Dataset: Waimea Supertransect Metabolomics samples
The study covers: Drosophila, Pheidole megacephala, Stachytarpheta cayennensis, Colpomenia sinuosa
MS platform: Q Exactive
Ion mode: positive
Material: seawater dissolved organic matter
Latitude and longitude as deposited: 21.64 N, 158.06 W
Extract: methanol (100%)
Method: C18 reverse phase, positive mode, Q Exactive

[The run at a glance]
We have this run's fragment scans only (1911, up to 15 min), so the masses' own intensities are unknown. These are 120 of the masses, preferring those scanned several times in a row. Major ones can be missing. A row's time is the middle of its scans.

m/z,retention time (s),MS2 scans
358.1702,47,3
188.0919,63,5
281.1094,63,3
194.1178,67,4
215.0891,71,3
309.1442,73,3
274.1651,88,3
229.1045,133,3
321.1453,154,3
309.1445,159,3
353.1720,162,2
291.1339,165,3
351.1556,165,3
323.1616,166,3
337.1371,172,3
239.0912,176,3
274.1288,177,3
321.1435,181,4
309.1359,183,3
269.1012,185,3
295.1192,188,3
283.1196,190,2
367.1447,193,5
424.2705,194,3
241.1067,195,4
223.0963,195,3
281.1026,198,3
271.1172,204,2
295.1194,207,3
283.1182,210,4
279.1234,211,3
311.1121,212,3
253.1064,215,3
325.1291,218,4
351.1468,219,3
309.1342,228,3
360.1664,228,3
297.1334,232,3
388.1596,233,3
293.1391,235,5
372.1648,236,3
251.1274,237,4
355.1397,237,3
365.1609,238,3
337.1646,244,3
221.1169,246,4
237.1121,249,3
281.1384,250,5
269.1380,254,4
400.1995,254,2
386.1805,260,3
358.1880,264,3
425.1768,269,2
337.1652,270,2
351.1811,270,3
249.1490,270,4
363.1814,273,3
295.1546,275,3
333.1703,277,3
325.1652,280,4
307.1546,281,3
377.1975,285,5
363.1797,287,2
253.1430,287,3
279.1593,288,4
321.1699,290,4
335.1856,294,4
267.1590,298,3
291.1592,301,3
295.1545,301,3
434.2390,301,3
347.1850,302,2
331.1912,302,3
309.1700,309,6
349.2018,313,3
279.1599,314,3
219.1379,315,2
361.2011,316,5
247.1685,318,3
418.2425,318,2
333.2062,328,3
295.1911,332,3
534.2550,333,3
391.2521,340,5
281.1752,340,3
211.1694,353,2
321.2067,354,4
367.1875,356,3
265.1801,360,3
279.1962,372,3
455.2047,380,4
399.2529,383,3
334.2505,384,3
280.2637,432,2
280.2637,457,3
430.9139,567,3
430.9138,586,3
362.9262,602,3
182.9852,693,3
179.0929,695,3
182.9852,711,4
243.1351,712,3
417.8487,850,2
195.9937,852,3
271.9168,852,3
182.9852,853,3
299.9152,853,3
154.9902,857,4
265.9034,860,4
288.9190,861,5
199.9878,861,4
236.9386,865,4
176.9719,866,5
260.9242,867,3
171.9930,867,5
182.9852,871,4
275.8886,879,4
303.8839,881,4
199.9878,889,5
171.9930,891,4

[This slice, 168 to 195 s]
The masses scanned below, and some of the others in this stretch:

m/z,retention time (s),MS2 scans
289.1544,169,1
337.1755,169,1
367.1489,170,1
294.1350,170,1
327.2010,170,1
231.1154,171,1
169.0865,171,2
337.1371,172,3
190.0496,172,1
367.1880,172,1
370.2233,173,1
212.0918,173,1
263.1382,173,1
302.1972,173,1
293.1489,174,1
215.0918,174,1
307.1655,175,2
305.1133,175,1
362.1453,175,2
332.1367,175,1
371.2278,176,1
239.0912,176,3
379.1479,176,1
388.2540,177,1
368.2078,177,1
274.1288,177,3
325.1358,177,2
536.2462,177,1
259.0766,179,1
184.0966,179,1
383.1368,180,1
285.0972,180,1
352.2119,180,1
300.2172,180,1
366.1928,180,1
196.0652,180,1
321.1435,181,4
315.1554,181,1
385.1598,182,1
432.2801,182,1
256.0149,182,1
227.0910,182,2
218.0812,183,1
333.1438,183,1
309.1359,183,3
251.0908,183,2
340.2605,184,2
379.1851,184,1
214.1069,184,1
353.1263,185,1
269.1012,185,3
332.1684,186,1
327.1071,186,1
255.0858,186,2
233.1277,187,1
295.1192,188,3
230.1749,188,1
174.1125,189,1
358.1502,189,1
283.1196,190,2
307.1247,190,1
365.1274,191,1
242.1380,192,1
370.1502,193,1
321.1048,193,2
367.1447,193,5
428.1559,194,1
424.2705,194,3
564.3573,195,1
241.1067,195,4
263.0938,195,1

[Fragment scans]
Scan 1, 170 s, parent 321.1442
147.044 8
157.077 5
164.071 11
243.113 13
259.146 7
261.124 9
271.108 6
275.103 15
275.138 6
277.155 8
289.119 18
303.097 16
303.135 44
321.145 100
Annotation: Tentative composition C16H21N2O5+. This scan alone may not settle the call.
Peak formulas, by exact mass: 147.044 C9H7O2+ (C7H14N2O3 lost); 157.077 C10H9N2+ (C6H12O5 lost); 164.071 C9H10NO2+ (C7H11NO3 lost); 243.113 C14H15N2O2+ (C2H6O3 lost); 259.146 C15H19N2O2+ (CH2O3 lost); 261.124 C14H17N2O3+ (C2H4O2 lost); 271.108 C15H15N2O3+; 275.103 C14H15N2O4+ (C2H6O lost); 277.155 C15H21N2O3+ (CO2 lost); 289.119 C15H17N2O4+ (CH4O lost); 303.135 C16H19N2O4+ (H2O lost); 321.145 C16H21N2O5+ (precursor)
Candidates for C16H20N2O5 [M+H]+, with the chance of each: COCCNC(=O)c1onc(-c2ccc(OC)cc2)c1C(C)O (11%); other (89%)

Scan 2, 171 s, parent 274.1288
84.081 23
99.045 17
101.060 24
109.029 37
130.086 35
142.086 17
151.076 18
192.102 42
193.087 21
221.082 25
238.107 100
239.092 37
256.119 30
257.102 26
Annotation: The ion is C12H20NO6+.
Peak formulas, by exact mass: 84.081 C5H10N+ (C7H10O6 lost); 99.045 C5H7O2+ (C7H13NO4 lost); 101.060 C5H9O2+ (C7H11NO4 lost); 109.029 C6H5O2+ (C6H15NO4 lost); 130.086 C6H12NO2+ (C6H8O4 lost); 142.086 C7H12NO2+ (C5H8O4 lost); 151.076 C9H11O2+ (C3H9NO4 lost); 192.102 C11H14NO2+; 193.087 C11H13O3+; 221.082 C12H13O4+ (2 H2O + NH3 lost); 238.107 C12H16NO4+ (2 H2O lost); 239.092 C12H15O5+ (H2O + NH3 lost); 256.119 C12H18NO5+ (H2O lost); 257.102 C12H17O6+ (NH3 lost)

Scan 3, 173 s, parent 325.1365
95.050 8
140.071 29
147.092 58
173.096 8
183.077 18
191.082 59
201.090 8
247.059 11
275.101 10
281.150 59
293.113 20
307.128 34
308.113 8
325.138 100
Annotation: Mass differences fit H2O to 307.128. Low-mass fragments fit 147.092 C9H11N2+, 95.050 C6H7O+. No formula scored well. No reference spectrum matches.

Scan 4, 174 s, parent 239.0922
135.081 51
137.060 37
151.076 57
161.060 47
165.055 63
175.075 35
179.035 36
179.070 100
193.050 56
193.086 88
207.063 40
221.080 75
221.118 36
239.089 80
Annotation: No formula scored well. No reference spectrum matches.

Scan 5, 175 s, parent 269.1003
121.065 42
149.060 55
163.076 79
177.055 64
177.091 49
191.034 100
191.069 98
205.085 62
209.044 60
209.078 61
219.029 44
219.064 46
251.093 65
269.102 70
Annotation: The ion is C13H17O6+.
Peak formulas, by exact mass: 121.065 C8H9O+ (C5H8O5 lost); 149.060 C9H9O2+ (C4H8O4 lost); 163.076 C10H11O2+ (C3H6O4 lost); 177.055 C10H9O3+ (C3H8O3 lost); 177.091 C11H13O2+ (C2H4O4 lost); 191.034 C10H7O4+; 251.093 C13H15O5+ (H2O lost); 269.102 C13H17O6+ (precursor)

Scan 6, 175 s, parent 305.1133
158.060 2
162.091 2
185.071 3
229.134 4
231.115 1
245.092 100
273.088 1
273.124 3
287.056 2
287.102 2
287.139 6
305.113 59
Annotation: Tentative composition C15H17N2O5+.
Peak formulas, by exact mass: 245.092 C13H13N2O3+ (C2H4O2 lost); 305.113 C15H17N2O5+ (precursor)

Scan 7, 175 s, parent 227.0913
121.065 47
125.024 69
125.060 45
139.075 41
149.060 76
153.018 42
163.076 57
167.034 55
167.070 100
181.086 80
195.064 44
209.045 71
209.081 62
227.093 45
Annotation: C11H15O5+; most likely C11H14O5 as [M+H]+. No structure assigned.
Peak formulas, by exact mass: 121.065 C8H9O+ (C3H6O4 lost); 125.024 C6H5O3+ (C5H10O2 lost); 125.060 C7H9O2+ (C4H6O3 lost); 139.075 C8H11O2+ (C3H4O3 lost); 149.060 C9H9O2+ (C2H6O3 lost); 153.018 C7H5O4+ (C4H10O lost); 163.076 C10H11O2+ (CH2O2 + H2O lost); 167.034 C8H7O4+ (C3H8O lost); 167.070 C9H11O3+ (C2H4O2 lost); 181.086 C10H13O3+ (CH2O2 lost); 209.081 C11H13O4+ (H2O lost); 227.093 C11H15O5+ (precursor)

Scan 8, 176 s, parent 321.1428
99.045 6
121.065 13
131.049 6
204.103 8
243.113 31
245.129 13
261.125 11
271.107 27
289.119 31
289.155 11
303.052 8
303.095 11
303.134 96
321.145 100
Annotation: Tentative composition C16H21N2O5+. This scan alone may not settle the call.
Peak formulas, by exact mass: 99.045 C5H7O2+; 121.065 C8H9O+; 131.049 C9H7O+ (C7H14N2O4 lost); 204.103 C12H14NO2+ (C4H7NO3 lost); 243.113 C14H15N2O2+ (C2H6O3 lost); 245.129 C14H17N2O2+ (C2H4O3 lost); 261.125 C14H17N2O3+ (C2H4O2 lost); 289.119 C15H17N2O4+ (CH4O lost); 303.134 C16H19N2O4+ (H2O lost); 321.145 C16H21N2O5+ (precursor)

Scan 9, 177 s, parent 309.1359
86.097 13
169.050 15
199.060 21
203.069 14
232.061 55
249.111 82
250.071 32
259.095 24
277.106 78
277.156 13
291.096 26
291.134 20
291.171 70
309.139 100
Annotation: Low-mass fragments fit 86.097 C5H12N+. Often a marker: 86.097 (leucine or isoleucine immonium); isomers are possible. No formula scored well. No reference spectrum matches.

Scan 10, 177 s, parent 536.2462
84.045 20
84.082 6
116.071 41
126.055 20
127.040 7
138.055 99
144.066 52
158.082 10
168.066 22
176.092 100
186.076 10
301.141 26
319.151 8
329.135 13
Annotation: Low-mass fragments fit 144.066 C6H10NO3+, 127.040 C6H7O3+, 126.055 C6H8NO2+, 116.071 C5H10NO2+, 84.082 C5H10N+, 84.045 C4H6NO+. Often a marker: 84.045 (glutamate or glutamine fragment); isomers are possible. No formula scored well. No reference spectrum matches.

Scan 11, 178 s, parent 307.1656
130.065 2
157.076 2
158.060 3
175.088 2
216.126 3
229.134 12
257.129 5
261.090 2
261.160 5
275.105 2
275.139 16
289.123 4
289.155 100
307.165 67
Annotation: C16H23N2O4+; most likely C16H22N2O4 as [M+H]+. No structure assigned.
Peak formulas, by exact mass: 229.134 C14H17N2O+ (C2H6O3 lost); 257.129 C15H17N2O2+; 261.160 C15H21N2O2+ (CH2O2 lost); 275.139 C15H19N2O3+ (CH4O lost); 289.155 C16H21N2O3+ (H2O lost); 307.165 C16H23N2O4+ (precursor)

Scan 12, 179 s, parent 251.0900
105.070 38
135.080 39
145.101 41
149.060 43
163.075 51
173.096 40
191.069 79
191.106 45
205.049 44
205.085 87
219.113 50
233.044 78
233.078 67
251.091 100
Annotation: Tentative composition C13H15O5+. This scan alone may not settle the call.
Peak formulas, by exact mass: 105.070 C8H9+ (C5H6O5 lost); 135.080 C9H11O+ (C4H4O4 lost); 145.101 C11H13+ (C2H2O5 lost); 149.060 C9H9O2+ (C4H6O3 lost); 163.075 C10H11O2+ (C3H4O3 lost); 173.096 C12H13O+ (CH2O4 lost); 251.091 C13H15O5+ (precursor)

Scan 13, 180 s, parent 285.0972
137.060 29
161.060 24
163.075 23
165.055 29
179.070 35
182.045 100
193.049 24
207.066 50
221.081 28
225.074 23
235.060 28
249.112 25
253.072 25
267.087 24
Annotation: The ion is C13H17O7+.
Peak formulas, by exact mass: 137.060 C8H9O2+ (C5H8O5 lost); 161.060 C10H9O2+ (C3H8O5 lost); 163.075 C10H11O2+ (C3H6O5 lost); 165.055 C9H9O3+ (C4H8O4 lost); 179.070 C10H11O3+ (C3H6O4 lost); 193.049 C10H9O4+ (C3H8O3 lost); 207.066 C11H11O4+ (C2H6O3 lost); 221.081 C12H13O4+ (CH2O2 + H2O lost); 235.060 C12H11O5+; 253.072 C12H13O6+ (CH4O lost); 267.087 C13H15O6+ (H2O lost)

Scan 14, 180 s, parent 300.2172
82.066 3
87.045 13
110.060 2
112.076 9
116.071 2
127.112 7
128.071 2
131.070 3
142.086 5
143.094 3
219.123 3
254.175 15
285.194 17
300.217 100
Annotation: The ion is C16H30NO4+.
Peak formulas, by exact mass: 82.066 C5H8N+; 87.045 C4H7O2+; 110.060 C6H8NO+ (C10H22O3 lost); 112.076 C6H10NO+ (C10H20O3 lost); 116.071 C5H10NO2+ (C11H20O2 lost); 127.112 C8H15O+ (C8H15NO3 lost); 128.071 C6H10NO2+ (C10H20O2 lost); 131.070 C6H11O3+ (C10H19NO lost); 142.086 C7H12NO2+ (C9H18O2 lost); 254.175 C14H24NO3+ (C2H6O lost); 300.217 C16H30NO4+ (precursor)

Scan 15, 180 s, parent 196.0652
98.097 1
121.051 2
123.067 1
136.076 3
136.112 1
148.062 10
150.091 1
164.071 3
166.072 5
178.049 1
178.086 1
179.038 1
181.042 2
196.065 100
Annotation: C7H10N5S+; most likely C7H9N5S as [M+H]+. No structure assigned.
Peak formulas, by exact mass: 121.051 C5H5N4+ (C2H5NS lost); 123.067 C5H7N4+ (C2H3NS lost); 136.076 C6H8N4+•; 148.062 C6H6N5+ (CH4S lost); 150.091 C7H10N4+•; 181.042 C6H7N5S+•; 196.065 C7H10N5S+ (precursor)

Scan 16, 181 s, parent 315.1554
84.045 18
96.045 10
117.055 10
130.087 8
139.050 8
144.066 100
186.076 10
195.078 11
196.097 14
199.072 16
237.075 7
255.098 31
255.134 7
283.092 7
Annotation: Tentative composition C14H23N2O6+.
Peak formulas, by exact mass: 84.045 C4H6NO+; 96.045 C5H6NO+; 117.055 C5H9O3+ (C9H14N2O3 lost); 130.087 C6H12NO2+ (C8H11NO4 lost); 139.050 C6H7N2O2+ (C8H16O4 lost); 144.066 C6H10NO3+ (C8H13NO3 lost); 186.076 C8H12NO4+ (C6H11NO2 lost); 195.078 C9H11N2O3+ (C5H12O3 lost); 196.097 C10H14NO3+ (C4H9NO3 lost); 199.072 C8H11N2O4+ (C6H12O2 lost); 255.098 C11H15N2O5+ (C3H8O lost); 255.134 C12H19N2O4+ (C2H4O2 lost)

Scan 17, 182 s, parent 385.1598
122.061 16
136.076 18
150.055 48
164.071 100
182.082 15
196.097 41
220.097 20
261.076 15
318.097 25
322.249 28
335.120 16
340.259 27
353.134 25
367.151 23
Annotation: Mass differences fit H2O to 367.151, CH4O to 353.134, C8H13NO5 to 182.082. Low-mass fragments fit 136.076 C8H10NO+, 122.061 C7H8NO+. Often a marker: 136.076 (tyrosine immonium); isomers are possible. Tentative formulas, best first: C17H25N2O8+ 0.44. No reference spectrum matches.

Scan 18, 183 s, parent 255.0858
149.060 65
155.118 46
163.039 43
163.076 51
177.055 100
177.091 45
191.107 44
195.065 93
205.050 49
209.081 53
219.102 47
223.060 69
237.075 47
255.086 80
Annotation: The ion is C12H15O6+.
Peak formulas, by exact mass: 149.060 C9H9O2+ (C3H6O4 lost); 163.039 C9H7O3+ (C3H8O3 lost); 163.076 C10H11O2+ (C2H4O4 lost); 177.055 C10H9O3+ (C2H6O3 lost); 195.065 C10H11O4+ (C2H4O2 lost); 205.050 C11H9O4+; 209.081 C11H13O4+ (CH2O2 lost); 255.086 C12H15O6+ (precursor)

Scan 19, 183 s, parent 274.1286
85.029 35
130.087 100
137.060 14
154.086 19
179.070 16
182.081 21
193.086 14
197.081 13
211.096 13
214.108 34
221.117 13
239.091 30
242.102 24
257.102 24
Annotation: The ion is C12H20NO6+.
Peak formulas, by exact mass: 85.029 C4H5O2+ (C8H15NO4 lost); 130.087 C6H12NO2+ (C6H8O4 lost); 137.060 C8H9O2+ (C4H11NO4 lost); 154.086 C8H12NO2+ (C4H8O4 lost); 179.070 C10H11O3+; 182.081 C9H12NO3+ (C3H8O3 lost); 193.086 C11H13O3+; 197.081 C10H13O4+ (C2H7NO2 lost); 211.096 C11H15O4+ (CH5NO2 lost); 214.108 C10H16NO4+ (C2H4O2 lost); 242.102 C11H16NO5+ (CH4O lost); 257.102 C12H17O6+ (NH3 lost)

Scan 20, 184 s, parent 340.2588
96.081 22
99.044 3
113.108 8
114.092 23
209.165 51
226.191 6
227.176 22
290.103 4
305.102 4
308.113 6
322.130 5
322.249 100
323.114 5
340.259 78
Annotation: The ion is C18H34N3O3+. Class: Lactams.
Peak formulas, by exact mass: 96.081 C6H10N+; 113.108 C6H13N2+; 114.092 C6H12NO+; 209.165 C12H21N2O+ (C6H13NO2 lost); 227.176 C12H23N2O2+ (C6H11NO lost); 322.249 C18H32N3O2+ (H2O lost); 340.259 C18H34N3O3+ (precursor)

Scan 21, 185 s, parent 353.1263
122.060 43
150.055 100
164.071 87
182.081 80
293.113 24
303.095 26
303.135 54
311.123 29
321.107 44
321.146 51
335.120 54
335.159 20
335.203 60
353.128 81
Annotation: Low-mass fragments fit 122.060 C7H8NO+. No formula scored well. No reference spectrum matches.

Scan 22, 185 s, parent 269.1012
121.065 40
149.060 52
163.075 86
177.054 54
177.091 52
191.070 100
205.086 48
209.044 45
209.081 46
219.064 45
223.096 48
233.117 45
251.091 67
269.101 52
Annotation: Mass differences fit H2O to 251.091, CH2O2 to 223.096, C2H4O2 to 209.081, CH2O2 + H2O to 205.086. Low-mass fragments fit 121.065 C8H9O+. No formula scored well. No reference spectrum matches.

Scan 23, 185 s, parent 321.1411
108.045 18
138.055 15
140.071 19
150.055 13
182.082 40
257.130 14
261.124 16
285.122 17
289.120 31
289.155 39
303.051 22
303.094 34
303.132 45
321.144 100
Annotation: Mass differences fit H2O to 303.132, 2 H2O to 285.122. Low-mass fragments fit 140.071 C7H10NO2+, 108.045 C6H6NO+. No formula scored well. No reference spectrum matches.

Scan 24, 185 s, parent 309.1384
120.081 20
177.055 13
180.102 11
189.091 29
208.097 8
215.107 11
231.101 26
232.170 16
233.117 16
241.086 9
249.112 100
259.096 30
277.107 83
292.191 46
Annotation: Low-mass fragments fit 120.081 C8H10N+. Often a marker: 120.081 (phenylalanine immonium); isomers are possible. No formula scored well. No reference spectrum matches.

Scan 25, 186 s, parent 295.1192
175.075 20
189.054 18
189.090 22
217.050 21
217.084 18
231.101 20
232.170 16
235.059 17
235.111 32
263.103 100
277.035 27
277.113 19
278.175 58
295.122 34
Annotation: The ion is C15H19O6+. This scan alone may not settle the call.

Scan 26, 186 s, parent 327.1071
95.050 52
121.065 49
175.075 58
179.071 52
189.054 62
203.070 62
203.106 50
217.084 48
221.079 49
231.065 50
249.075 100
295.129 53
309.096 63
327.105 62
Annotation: Tentative composition C15H19O8+. This scan alone may not settle the call.
Peak formulas, by exact mass: 95.050 C6H7O+; 121.065 C8H9O+; 175.075 C11H11O2+ (C4H8O6 lost); 179.071 C10H11O3+ (C5H8O5 lost); 231.065 C13H11O4+
Candidates for C15H18O8 [M+H]+, with the chance of each: COc1cc(O)c(CCC(=O)O)cc1C1OC(=O)C(C)(O)C1O (13%); other (87%)

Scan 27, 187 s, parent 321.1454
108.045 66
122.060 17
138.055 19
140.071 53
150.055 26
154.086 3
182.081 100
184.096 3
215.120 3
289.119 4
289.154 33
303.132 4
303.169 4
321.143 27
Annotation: The ion is C16H21N2O5+.
Peak formulas, by exact mass: 108.045 C6H6NO+; 122.060 C7H8NO+ (C9H13NO4 lost); 138.055 C7H8NO2+ (C9H13NO3 lost); 140.071 C7H10NO2+ (C9H11NO3 lost); 150.055 C8H8NO2+ (C8H13NO3 lost); 182.081 C9H12NO3+ (C7H9NO2 lost); 289.119 C15H17N2O4+ (CH4O lost); 321.143 C16H21N2O5+ (precursor)

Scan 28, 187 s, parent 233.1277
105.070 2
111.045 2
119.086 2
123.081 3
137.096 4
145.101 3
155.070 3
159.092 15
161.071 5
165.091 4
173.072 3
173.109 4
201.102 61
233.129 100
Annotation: C13H17N2O2+; most likely C13H16N2O2 as [M+H]+. No structure assigned.
Peak formulas, by exact mass: 123.081 C8H11O+ (C5H6N2O lost); 137.096 C9H13O+ (C4H4N2O lost); 145.101 C11H13+ (C2H4N2O2 lost); 159.092 C10H11N2+ (C3H6O2 lost); 161.071 C9H9N2O+ (C4H8O lost); 165.091 C10H13O2+ (C3H4N2 lost); 173.072 C10H9N2O+ (C3H8O lost); 173.109 C11H13N2+ (C2H4O2 lost); 201.102 C12H13N2O+ (CH4O lost); 233.129 C13H17N2O2+ (precursor)

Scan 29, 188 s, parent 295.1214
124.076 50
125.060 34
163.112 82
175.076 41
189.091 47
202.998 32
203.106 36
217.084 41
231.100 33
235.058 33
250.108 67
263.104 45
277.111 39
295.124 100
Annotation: Low-mass fragments fit 125.060 C7H9O2+. No formula scored well. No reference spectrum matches.

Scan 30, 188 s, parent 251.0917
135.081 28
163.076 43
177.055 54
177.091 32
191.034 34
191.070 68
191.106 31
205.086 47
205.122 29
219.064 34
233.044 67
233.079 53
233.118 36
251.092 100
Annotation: The ion is C13H15O5+.
Peak formulas, by exact mass: 135.081 C9H11O+ (C4H4O4 lost); 163.076 C10H11O2+ (C3H4O3 lost); 177.055 C10H9O3+ (C3H6O2 lost); 191.034 C10H7O4+ (C3H8O lost); 251.092 C13H15O5+ (precursor)
Candidates for C13H14O5 [M+H]+, with the chance of each: Citrinin, CC1=C2C(=COC(C)C2C)C(O)=C(C(=O)O)C1=O (20%); other (80%)

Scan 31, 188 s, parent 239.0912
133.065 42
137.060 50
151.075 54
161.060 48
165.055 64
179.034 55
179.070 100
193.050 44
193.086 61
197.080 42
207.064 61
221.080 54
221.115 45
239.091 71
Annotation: The ion is C12H15O5+.
Peak formulas, by exact mass: 133.065 C9H9O+ (C3H6O4 lost); 137.060 C8H9O2+ (C4H6O3 lost); 151.075 C9H11O2+ (C3H4O3 lost); 161.060 C10H9O2+ (C2H6O3 lost); 165.055 C9H9O3+ (C3H6O2 lost); 179.034 C9H7O4+ (C3H8O lost); 193.050 C10H9O4+ (C2H6O lost); 193.086 C11H13O3+ (CH2O2 lost); 239.091 C12H15O5+ (precursor)

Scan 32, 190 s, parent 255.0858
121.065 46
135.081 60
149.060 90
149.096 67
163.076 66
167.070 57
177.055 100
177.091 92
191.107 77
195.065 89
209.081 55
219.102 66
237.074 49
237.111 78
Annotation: C12H15O6+; most likely C12H14O6 as [M+H]+. No structure assigned. This scan alone may not settle the call.
Peak formulas, by exact mass: 121.065 C8H9O+ (C4H6O5 lost); 135.081 C9H11O+ (C3H4O5 lost); 149.060 C9H9O2+ (C3H6O4 lost); 149.096 C10H13O+ (C2H2O5 lost); 163.076 C10H11O2+ (C2H4O4 lost); 167.070 C9H11O3+ (C3H4O3 lost); 177.055 C10H9O3+ (C2H6O3 lost); 177.091 C11H13O2+ (CH2O4 lost); 209.081 C11H13O4+ (CH2O2 lost)

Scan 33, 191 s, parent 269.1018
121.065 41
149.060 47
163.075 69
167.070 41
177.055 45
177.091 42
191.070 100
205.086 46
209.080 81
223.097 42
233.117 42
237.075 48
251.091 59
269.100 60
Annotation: Mass differences fit H2O to 251.091, CH2O2 to 223.097, C2H4O2 to 209.080, CH2O2 + H2O to 205.086. Low-mass fragments fit 121.065 C8H9O+. No formula scored well. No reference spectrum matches.

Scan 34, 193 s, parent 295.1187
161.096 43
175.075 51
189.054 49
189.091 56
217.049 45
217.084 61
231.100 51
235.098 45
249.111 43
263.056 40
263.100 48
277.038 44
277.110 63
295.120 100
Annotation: Probably not a sample metabolite as such: calcium adduct ion, CaC12H24O4Na+.

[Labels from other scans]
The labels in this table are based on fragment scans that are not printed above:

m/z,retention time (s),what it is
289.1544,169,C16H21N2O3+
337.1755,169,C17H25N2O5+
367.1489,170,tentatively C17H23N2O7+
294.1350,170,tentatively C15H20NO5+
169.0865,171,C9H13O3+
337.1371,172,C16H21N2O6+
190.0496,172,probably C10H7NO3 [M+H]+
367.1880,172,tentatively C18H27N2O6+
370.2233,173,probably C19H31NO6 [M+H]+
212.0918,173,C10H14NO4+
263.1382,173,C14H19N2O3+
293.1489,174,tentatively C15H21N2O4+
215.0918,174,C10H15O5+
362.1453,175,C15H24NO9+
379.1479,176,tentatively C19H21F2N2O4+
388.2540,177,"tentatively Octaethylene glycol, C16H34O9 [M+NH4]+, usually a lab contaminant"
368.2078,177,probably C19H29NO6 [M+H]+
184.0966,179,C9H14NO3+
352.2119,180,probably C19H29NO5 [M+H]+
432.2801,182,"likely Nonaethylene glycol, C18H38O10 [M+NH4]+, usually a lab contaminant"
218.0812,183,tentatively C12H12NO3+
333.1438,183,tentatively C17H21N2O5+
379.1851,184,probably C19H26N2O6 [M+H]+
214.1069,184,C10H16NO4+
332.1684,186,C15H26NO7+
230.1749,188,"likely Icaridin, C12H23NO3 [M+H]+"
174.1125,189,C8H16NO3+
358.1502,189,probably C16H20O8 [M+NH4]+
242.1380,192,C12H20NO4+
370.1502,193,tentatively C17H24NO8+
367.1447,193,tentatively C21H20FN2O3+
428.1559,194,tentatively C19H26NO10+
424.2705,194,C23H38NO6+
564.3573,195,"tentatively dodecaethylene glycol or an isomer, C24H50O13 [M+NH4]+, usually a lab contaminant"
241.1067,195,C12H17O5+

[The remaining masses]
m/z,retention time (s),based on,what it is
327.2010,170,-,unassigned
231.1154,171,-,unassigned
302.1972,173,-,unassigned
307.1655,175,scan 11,probably C16H22N2O4 [M+H]+
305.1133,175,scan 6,tentatively C15H17N2O5+
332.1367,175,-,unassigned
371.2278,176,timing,"probably [M+H]+ of the molecule that gives 388.2540 (tentatively Octaethylene glycol), usually a lab contaminant"
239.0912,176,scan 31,C12H15O5+
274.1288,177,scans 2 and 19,C12H20NO6+
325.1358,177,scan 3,unassigned
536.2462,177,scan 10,unassigned
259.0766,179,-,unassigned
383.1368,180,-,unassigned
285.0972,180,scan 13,C13H17O7+
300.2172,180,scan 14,C16H30NO4+
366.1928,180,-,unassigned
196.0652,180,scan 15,probably C7H9N5S [M+H]+
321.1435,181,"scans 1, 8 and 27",tentatively C16H21N2O5+
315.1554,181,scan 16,tentatively C14H23N2O6+
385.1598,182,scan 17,unassigned
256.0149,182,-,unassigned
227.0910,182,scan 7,probably C11H14O5 [M+H]+
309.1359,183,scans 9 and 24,unassigned
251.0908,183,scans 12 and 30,tentatively C13H15O5+
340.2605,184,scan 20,C18H34N3O3+
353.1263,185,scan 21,unassigned
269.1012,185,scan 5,C13H17O6+
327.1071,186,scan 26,tentatively C15H19O8+
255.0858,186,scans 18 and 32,probably C12H14O6 [M+H]+
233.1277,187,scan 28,probably C13H16N2O2 [M+H]+
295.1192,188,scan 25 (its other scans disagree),probably C15H19O6+
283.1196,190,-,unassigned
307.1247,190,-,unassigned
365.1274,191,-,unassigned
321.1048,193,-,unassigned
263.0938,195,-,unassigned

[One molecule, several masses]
- At 177 s, 2 masses probably come from one molecule, tentatively Octaethylene glycol (C16H34O9), usually a lab contaminant: 388.2540 [M+NH4]+ and 371.2278 [M+H]+.